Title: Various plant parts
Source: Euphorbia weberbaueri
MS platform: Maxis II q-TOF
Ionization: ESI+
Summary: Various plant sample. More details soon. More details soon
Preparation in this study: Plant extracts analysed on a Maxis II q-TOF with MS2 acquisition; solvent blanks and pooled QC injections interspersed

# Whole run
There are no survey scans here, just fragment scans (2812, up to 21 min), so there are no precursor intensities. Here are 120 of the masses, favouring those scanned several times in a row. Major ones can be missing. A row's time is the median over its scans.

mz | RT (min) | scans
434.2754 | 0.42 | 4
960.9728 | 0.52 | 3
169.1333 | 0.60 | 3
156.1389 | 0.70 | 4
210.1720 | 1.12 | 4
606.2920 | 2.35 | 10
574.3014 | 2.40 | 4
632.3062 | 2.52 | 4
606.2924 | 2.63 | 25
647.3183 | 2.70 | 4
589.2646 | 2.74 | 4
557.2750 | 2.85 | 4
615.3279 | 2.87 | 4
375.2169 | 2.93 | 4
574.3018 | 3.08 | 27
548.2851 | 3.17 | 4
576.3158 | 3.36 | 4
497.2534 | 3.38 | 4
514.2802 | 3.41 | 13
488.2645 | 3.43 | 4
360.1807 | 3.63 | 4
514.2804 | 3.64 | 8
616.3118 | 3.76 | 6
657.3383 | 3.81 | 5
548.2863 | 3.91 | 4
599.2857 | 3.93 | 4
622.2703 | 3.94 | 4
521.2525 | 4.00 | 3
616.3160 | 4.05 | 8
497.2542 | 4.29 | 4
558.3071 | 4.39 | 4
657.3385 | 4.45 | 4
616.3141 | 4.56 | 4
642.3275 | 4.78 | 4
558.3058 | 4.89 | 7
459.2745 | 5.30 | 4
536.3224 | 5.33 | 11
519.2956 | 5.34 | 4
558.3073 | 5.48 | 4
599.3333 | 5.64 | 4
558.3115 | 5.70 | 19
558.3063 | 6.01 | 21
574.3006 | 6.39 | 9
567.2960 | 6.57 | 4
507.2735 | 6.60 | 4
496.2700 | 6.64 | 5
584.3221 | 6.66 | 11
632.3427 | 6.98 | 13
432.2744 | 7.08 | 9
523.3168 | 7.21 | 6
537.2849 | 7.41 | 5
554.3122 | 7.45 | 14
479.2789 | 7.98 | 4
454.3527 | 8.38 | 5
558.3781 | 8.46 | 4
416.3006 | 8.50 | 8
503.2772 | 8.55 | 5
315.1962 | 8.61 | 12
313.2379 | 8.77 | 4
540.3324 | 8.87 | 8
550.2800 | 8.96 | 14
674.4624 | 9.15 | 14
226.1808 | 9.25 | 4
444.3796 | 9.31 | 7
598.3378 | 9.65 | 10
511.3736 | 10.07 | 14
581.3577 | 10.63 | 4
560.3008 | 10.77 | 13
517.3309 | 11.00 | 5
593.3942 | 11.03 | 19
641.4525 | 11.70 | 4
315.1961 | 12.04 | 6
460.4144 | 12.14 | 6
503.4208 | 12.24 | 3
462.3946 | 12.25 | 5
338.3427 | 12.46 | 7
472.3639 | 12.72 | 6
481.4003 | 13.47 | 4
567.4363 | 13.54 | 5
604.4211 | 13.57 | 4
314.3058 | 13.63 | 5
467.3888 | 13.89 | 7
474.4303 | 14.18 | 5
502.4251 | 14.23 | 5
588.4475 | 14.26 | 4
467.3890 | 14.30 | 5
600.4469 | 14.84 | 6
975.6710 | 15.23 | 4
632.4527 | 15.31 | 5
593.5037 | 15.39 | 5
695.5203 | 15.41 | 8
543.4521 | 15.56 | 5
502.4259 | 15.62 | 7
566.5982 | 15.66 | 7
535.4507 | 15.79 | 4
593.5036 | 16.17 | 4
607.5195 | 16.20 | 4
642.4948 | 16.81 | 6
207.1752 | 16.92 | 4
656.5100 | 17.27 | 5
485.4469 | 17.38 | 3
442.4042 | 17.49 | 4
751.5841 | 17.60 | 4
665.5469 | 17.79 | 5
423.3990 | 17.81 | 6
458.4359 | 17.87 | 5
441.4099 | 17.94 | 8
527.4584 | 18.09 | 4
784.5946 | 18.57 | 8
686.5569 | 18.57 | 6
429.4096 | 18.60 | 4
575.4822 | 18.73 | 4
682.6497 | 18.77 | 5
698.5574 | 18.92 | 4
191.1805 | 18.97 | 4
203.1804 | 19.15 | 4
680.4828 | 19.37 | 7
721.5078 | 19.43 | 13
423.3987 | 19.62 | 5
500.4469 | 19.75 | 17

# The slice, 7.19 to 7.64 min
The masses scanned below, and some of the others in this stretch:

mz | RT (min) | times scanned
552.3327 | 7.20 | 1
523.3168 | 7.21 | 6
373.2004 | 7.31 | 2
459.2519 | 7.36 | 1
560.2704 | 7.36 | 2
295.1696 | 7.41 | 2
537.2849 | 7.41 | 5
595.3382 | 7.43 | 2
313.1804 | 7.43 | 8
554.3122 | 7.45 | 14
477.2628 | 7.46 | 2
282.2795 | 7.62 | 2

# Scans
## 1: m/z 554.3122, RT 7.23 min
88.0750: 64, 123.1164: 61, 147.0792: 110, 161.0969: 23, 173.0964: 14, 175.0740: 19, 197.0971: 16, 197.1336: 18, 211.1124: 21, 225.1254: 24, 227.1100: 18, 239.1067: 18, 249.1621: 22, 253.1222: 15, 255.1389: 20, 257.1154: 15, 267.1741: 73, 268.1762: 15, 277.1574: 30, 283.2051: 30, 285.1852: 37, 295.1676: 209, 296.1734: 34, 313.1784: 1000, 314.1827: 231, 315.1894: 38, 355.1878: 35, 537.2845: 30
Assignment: C32H44NO7+; most likely C32H40O7 as [M+NH4]+. No structure assigned.
Peak formulas, by exact mass:
313.1784: C20H25O3+
295.1676: C20H23O2+
267.1741: C19H23O+
147.0792: C10H11O+
123.1164: C9H15+

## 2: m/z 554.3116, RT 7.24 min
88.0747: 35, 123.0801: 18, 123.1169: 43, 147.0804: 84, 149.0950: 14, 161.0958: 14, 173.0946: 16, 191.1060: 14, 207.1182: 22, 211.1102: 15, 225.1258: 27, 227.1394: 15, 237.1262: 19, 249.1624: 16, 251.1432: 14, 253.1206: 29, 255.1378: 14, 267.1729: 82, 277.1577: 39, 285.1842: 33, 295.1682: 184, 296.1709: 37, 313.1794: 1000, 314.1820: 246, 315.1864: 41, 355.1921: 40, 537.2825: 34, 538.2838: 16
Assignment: C32H44NO7+; most likely C32H40O7 as [M+NH4]+. No structure assigned.
Peak formulas, by exact mass:
313.1794: C20H25O3+
295.1682: C20H23O2+
267.1729: C19H23O+
147.0804: C10H11O+
123.1169: C9H15+

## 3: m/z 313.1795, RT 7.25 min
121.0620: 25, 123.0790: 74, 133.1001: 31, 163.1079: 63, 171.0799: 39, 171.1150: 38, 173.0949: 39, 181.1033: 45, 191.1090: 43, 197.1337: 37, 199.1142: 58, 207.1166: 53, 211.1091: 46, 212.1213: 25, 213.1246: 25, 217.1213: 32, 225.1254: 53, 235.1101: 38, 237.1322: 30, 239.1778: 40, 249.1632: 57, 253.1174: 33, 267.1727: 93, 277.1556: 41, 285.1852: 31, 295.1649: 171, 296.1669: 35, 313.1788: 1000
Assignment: The ion is C20H25O3+. This scan alone may not settle the call.
Peak formulas, by exact mass:
313.1788: C20H25O3+ precursor
285.1852: C19H25O2+ (CO lost)
277.1556: C20H21O+ (2 H2O lost)
267.1727: C19H23O+ (CH2O2 lost)
249.1632: C19H21+ (CH2O2 + H2O lost)
239.1778: C18H23+ (C2H2O3 lost)
235.1101: C17H15O+
225.1254: C16H17O+ (C4H8O2 lost)
217.1213: C14H17O2+ (C6H8O lost)
213.1246: C15H17O+
211.1091: C15H15O+
207.1166: C16H15+
197.1337: C15H17+
173.0949: C12H13O+
171.1150: C13H15+
171.0799: C12H11O+
133.1001: C10H13+
123.0790: C8H11O+

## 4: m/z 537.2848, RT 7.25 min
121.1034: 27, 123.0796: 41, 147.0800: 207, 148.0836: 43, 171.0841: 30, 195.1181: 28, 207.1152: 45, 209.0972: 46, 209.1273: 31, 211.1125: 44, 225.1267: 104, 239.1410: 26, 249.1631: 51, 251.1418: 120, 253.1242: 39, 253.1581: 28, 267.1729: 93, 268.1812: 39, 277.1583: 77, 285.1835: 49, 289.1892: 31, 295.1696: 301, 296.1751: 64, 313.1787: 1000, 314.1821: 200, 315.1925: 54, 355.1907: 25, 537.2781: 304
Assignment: Comes out with scan 1, and the two masses fit one molecule, C32H40O7, as [M+NH4]+ there and [M+H]+ here. The ion is then C32H41O7+.
Peak formulas, by exact mass:
537.2781: C32H41O7+ precursor
315.1925: C20H27O3+
313.1787: C20H25O3+
295.1696: C20H23O2+
285.1835: C19H25O2+
277.1583: C20H21O+
267.1729: C19H23O+
251.1418: C18H19O+
249.1631: C19H21+
225.1267: C16H17O+
211.1125: C15H15O+
209.0972: C15H13O+
207.1152: C16H15+
147.0800: C10H11O+
123.0796: C8H11O+

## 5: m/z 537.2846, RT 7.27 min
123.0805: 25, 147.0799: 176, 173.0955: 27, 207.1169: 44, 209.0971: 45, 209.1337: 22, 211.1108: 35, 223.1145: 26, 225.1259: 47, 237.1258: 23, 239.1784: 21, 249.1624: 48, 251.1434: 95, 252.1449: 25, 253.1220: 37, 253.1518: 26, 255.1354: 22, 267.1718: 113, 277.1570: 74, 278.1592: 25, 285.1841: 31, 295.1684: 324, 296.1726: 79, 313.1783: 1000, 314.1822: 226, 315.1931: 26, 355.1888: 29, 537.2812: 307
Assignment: Comes out with scan 1, and together they fit one molecule, C32H40O7, as [M+NH4]+ there and [M+H]+ here. So this ion is probably C32H41O7+.
Peak formulas, by exact mass:
537.2812: C32H41O7+ precursor
313.1783: C20H25O3+
295.1684: C20H23O2+
277.1570: C20H21O+
267.1718: C19H23O+
251.1434: C18H19O+
249.1624: C19H21+
225.1259: C16H17O+
209.0971: C15H13O+
207.1169: C16H15+
147.0799: C10H11O+

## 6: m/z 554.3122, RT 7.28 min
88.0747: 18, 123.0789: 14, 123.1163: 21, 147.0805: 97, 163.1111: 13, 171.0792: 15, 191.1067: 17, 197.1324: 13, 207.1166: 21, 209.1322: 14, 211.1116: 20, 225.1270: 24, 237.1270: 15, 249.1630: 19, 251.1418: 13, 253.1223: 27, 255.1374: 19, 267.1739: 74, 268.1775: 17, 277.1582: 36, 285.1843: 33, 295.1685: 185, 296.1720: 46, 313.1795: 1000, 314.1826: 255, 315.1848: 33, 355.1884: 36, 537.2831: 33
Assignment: C32H44NO7+; most likely C32H40O7 as [M+NH4]+. No structure assigned.
Peak formulas, by exact mass:
313.1795: C20H25O3+
295.1685: C20H23O2+
267.1739: C19H23O+
147.0805: C10H11O+

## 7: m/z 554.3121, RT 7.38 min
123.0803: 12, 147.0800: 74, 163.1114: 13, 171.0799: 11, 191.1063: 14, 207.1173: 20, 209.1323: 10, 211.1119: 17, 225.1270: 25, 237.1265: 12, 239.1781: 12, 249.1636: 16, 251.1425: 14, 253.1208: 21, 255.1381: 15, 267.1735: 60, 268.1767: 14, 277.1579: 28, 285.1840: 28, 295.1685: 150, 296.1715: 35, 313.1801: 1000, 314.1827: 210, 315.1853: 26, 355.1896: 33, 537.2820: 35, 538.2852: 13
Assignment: C32H44NO7+; most likely C32H40O7 as [M+NH4]+. No structure assigned.
Peak formulas, by exact mass:
313.1801: C20H25O3+
295.1685: C20H23O2+
267.1735: C19H23O+
147.0800: C10H11O+

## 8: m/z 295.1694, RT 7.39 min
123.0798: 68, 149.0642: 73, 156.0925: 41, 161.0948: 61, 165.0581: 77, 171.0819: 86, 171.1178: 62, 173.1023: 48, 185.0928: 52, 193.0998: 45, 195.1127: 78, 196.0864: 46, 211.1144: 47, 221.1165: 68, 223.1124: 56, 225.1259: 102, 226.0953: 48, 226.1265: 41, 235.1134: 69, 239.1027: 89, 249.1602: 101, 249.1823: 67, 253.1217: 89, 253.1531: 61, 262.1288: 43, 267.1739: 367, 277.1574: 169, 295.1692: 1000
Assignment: The ion is C20H23O2+.
Peak formulas, by exact mass:
295.1692: C20H23O2+ precursor
277.1574: C20H21O+ (H2O lost)
267.1739: C19H23O+ (CO lost)
253.1217: C17H17O2+ (C3H6 lost)
235.1134: C17H15O+ (C3H8O lost)
225.1259: C16H17O+ (C4H6O lost)
223.1124: C16H15O+ (C4H8O lost)
193.0998: C15H13+
171.1178: C13H15+
171.0819: C12H11O+
161.0948: C11H13O+
123.0798: C8H11O+

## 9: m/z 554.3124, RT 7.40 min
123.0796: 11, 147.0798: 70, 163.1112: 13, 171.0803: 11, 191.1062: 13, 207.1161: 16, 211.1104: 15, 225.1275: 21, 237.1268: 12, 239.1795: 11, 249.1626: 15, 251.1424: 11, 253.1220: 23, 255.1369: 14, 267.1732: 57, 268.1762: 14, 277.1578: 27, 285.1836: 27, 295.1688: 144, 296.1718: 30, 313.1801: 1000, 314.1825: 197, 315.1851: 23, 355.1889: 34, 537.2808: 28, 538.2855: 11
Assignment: C32H44NO7+; most likely C32H40O7 as [M+NH4]+. No structure assigned.
Peak formulas, by exact mass:
313.1801: C20H25O3+
295.1688: C20H23O2+
267.1732: C19H23O+
147.0798: C10H11O+

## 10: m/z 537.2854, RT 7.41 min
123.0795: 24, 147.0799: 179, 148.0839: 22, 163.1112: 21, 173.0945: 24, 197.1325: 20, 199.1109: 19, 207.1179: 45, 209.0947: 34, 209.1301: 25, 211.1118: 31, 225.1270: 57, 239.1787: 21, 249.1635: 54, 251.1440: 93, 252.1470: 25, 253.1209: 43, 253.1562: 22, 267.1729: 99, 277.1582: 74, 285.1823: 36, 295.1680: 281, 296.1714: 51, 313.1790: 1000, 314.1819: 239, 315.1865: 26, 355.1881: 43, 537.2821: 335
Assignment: Comes out with scan 1, and together they fit one molecule, C32H40O7, as [M+NH4]+ there and [M+H]+ here. So this ion is probably C32H41O7+.
Peak formulas, by exact mass:
537.2821: C32H41O7+ precursor
355.1881: C22H27O4+
313.1790: C20H25O3+
295.1680: C20H23O2+
277.1582: C20H21O+
267.1729: C19H23O+
253.1209: C17H17O2+
251.1440: C18H19O+
249.1635: C19H21+
225.1270: C16H17O+
207.1179: C16H15+
147.0799: C10H11O+

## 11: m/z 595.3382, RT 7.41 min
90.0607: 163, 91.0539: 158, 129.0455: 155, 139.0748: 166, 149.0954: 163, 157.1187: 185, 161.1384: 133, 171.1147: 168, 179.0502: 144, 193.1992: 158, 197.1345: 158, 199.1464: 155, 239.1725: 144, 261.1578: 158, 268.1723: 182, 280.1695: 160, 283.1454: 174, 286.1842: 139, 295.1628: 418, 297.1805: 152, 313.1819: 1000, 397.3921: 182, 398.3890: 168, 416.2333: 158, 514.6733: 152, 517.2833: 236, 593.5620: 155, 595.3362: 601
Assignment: Tentative composition C34H47N2O7+. Another ion of the same compound would help confirm this.
Peak formulas, by exact mass:
595.3362: C34H47N2O7+ precursor
297.1805: C15H25N2O4+
295.1628: C15H23N2O4+
280.1695: C19H22NO+
268.1723: C11H26NO6+
261.1578: C15H21N2O2+
239.1725: C13H23N2O2+
199.1464: C15H19+
179.0502: C13H7O+
171.1147: C13H15+
149.0954: C10H13O+
139.0748: C8H11O2+
129.0455: C8H5N2+
91.0539: C7H7+

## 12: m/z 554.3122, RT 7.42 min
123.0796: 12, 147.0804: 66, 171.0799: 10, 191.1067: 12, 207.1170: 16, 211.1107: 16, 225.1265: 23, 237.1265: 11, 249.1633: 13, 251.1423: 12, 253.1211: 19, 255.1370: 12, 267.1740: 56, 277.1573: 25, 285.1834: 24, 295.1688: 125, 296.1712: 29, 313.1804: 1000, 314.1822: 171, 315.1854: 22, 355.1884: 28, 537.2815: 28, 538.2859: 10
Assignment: C32H44NO7+; most likely C32H40O7 as [M+NH4]+. No structure assigned.
Peak formulas, by exact mass:
313.1804: C20H25O3+
295.1688: C20H23O2+
267.1740: C19H23O+
147.0804: C10H11O+

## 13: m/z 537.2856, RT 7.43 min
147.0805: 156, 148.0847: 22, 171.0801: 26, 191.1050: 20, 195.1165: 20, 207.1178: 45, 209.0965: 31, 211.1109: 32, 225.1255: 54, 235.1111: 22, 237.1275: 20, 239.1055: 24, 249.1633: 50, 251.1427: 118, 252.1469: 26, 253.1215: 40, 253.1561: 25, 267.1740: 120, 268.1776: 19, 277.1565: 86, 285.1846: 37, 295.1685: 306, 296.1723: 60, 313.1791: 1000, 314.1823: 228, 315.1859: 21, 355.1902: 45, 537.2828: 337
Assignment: This mass peaks at the same time as that of scan 1, and together they fit one molecule, C32H40O7, as [M+NH4]+ there and [M+H]+ here. The ion is then C32H41O7+.
Peak formulas, by exact mass:
537.2828: C32H41O7+ precursor
355.1902: C22H27O4+
313.1791: C20H25O3+
295.1685: C20H23O2+
277.1565: C20H21O+
267.1740: C19H23O+
251.1427: C18H19O+
249.1633: C19H21+
225.1255: C16H17O+
207.1178: C16H15+
147.0805: C10H11O+

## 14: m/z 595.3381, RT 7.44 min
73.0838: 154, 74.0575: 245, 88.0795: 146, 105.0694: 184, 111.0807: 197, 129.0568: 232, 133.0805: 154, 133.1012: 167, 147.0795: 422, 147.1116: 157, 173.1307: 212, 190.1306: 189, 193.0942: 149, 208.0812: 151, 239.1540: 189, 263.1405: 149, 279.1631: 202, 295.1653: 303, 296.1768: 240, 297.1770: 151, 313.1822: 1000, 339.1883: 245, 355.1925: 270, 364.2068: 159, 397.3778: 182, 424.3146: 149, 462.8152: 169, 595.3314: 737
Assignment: Tentative composition C34H47N2O7+. Another ion of the same compound would help confirm this.
Peak formulas, by exact mass:
595.3314: C34H47N2O7+ precursor
364.2068: C20H30NO5+
339.1883: C17H27N2O5+
239.1540: C16H19N2+
208.0812: C7H14NO6+
173.1307: C13H17+
147.1116: C6H15N2O2+
147.0795: C10H11O+
133.1012: C10H13+
111.0807: C7H11O+
105.0694: C8H9+

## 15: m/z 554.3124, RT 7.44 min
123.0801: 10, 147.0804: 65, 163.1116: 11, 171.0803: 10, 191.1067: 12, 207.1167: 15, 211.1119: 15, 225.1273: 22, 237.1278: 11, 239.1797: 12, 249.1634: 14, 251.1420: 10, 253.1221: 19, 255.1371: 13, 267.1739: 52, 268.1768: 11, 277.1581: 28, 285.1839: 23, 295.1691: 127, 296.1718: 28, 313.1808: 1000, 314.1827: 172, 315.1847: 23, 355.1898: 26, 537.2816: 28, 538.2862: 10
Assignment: C32H44NO7+; most likely C32H40O7 as [M+NH4]+. No structure assigned.
Peak formulas, by exact mass:
313.1808: C20H25O3+
295.1691: C20H23O2+
267.1739: C19H23O+
147.0804: C10H11O+

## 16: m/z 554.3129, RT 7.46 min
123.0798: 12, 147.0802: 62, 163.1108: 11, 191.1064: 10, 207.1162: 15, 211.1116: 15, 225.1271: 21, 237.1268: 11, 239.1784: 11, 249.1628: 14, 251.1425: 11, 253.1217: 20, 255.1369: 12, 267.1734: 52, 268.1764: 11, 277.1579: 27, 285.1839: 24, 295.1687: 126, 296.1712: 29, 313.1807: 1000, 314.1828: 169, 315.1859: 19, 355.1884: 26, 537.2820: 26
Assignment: C32H44NO7+; most likely C32H40O7 as [M+NH4]+. No structure assigned.
Peak formulas, by exact mass:
313.1807: C20H25O3+
295.1687: C20H23O2+
267.1734: C19H23O+
147.0802: C10H11O+

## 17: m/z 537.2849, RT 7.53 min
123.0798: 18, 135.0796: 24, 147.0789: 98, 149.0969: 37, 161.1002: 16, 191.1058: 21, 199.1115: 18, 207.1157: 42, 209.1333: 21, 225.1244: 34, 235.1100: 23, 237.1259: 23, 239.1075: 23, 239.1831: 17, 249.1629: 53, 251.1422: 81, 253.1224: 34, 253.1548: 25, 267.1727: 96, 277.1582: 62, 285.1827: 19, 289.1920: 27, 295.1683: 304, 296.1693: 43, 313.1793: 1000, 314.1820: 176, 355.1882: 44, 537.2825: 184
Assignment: This mass peaks at the same time as that of scan 1, and the two masses fit one molecule, C32H40O7, as [M+NH4]+ there and [M+H]+ here. The ion is then C32H41O7+.
Peak formulas, by exact mass:
537.2825: C32H41O7+ precursor
355.1882: C22H27O4+
313.1793: C20H25O3+
295.1683: C20H23O2+
277.1582: C20H21O+
267.1727: C19H23O+
251.1422: C18H19O+
249.1629: C19H21+
207.1157: C16H15+
147.0789: C10H11O+

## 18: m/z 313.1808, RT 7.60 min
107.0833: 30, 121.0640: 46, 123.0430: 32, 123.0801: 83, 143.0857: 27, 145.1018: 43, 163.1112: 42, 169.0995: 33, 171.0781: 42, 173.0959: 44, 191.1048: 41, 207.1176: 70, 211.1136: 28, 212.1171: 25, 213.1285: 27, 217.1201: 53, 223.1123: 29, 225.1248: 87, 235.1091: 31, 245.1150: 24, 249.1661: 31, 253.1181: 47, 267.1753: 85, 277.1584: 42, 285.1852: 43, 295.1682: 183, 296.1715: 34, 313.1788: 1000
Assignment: Tentative composition C20H25O3+.
Peak formulas, by exact mass:
313.1788: C20H25O3+ precursor
295.1682: C20H23O2+ (H2O lost)
285.1852: C19H25O2+ (CO lost)
277.1584: C20H21O+ (2 H2O lost)
267.1753: C19H23O+ (CH2O2 lost)
249.1661: C19H21+ (CH2O2 + H2O lost)
245.1150: C15H17O3+ (C5H8 lost)
235.1091: C17H15O+
225.1248: C16H17O+ (C4H8O2 lost)
223.1123: C16H15O+ (C4H10O2 lost)
217.1201: C14H17O2+ (C6H8O lost)
213.1285: C15H17O+
211.1136: C15H15O+
207.1176: C16H15+
191.1048: C12H15O2+
173.0959: C12H13O+
171.0781: C12H11O+
169.0995: C13H13+
163.1112: C11H15O+
145.1018: C11H13+
143.0857: C11H11+
123.0801: C8H11O+
123.0430: C7H7O2+
121.0640: C8H9O+

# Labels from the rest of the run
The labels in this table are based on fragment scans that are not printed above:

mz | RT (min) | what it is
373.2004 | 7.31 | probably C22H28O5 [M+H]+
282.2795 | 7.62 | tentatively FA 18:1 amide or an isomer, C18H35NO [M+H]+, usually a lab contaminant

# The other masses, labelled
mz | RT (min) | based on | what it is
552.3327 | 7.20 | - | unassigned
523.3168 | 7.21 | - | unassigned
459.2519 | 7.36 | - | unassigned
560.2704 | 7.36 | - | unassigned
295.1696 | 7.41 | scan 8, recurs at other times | C20H23O2+ (perhaps background, or a peak's tail)
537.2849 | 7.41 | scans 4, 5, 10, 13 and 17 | probably C32H40O7 [M+H]+
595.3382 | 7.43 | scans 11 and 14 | tentatively C34H47N2O7+
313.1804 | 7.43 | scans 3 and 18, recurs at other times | probably C20H25O3+ (perhaps background, or a peak's tail)
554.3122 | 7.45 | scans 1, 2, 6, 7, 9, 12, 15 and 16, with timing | probably [M+NH4]+ of the molecule that gives 537.2849 (C32H40O7)
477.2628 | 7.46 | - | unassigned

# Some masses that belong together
- At 7.41 min, 2 masses probably come from one molecule, C32H40O7: 537.2849 [M+H]+ and 554.3122 [M+NH4]+.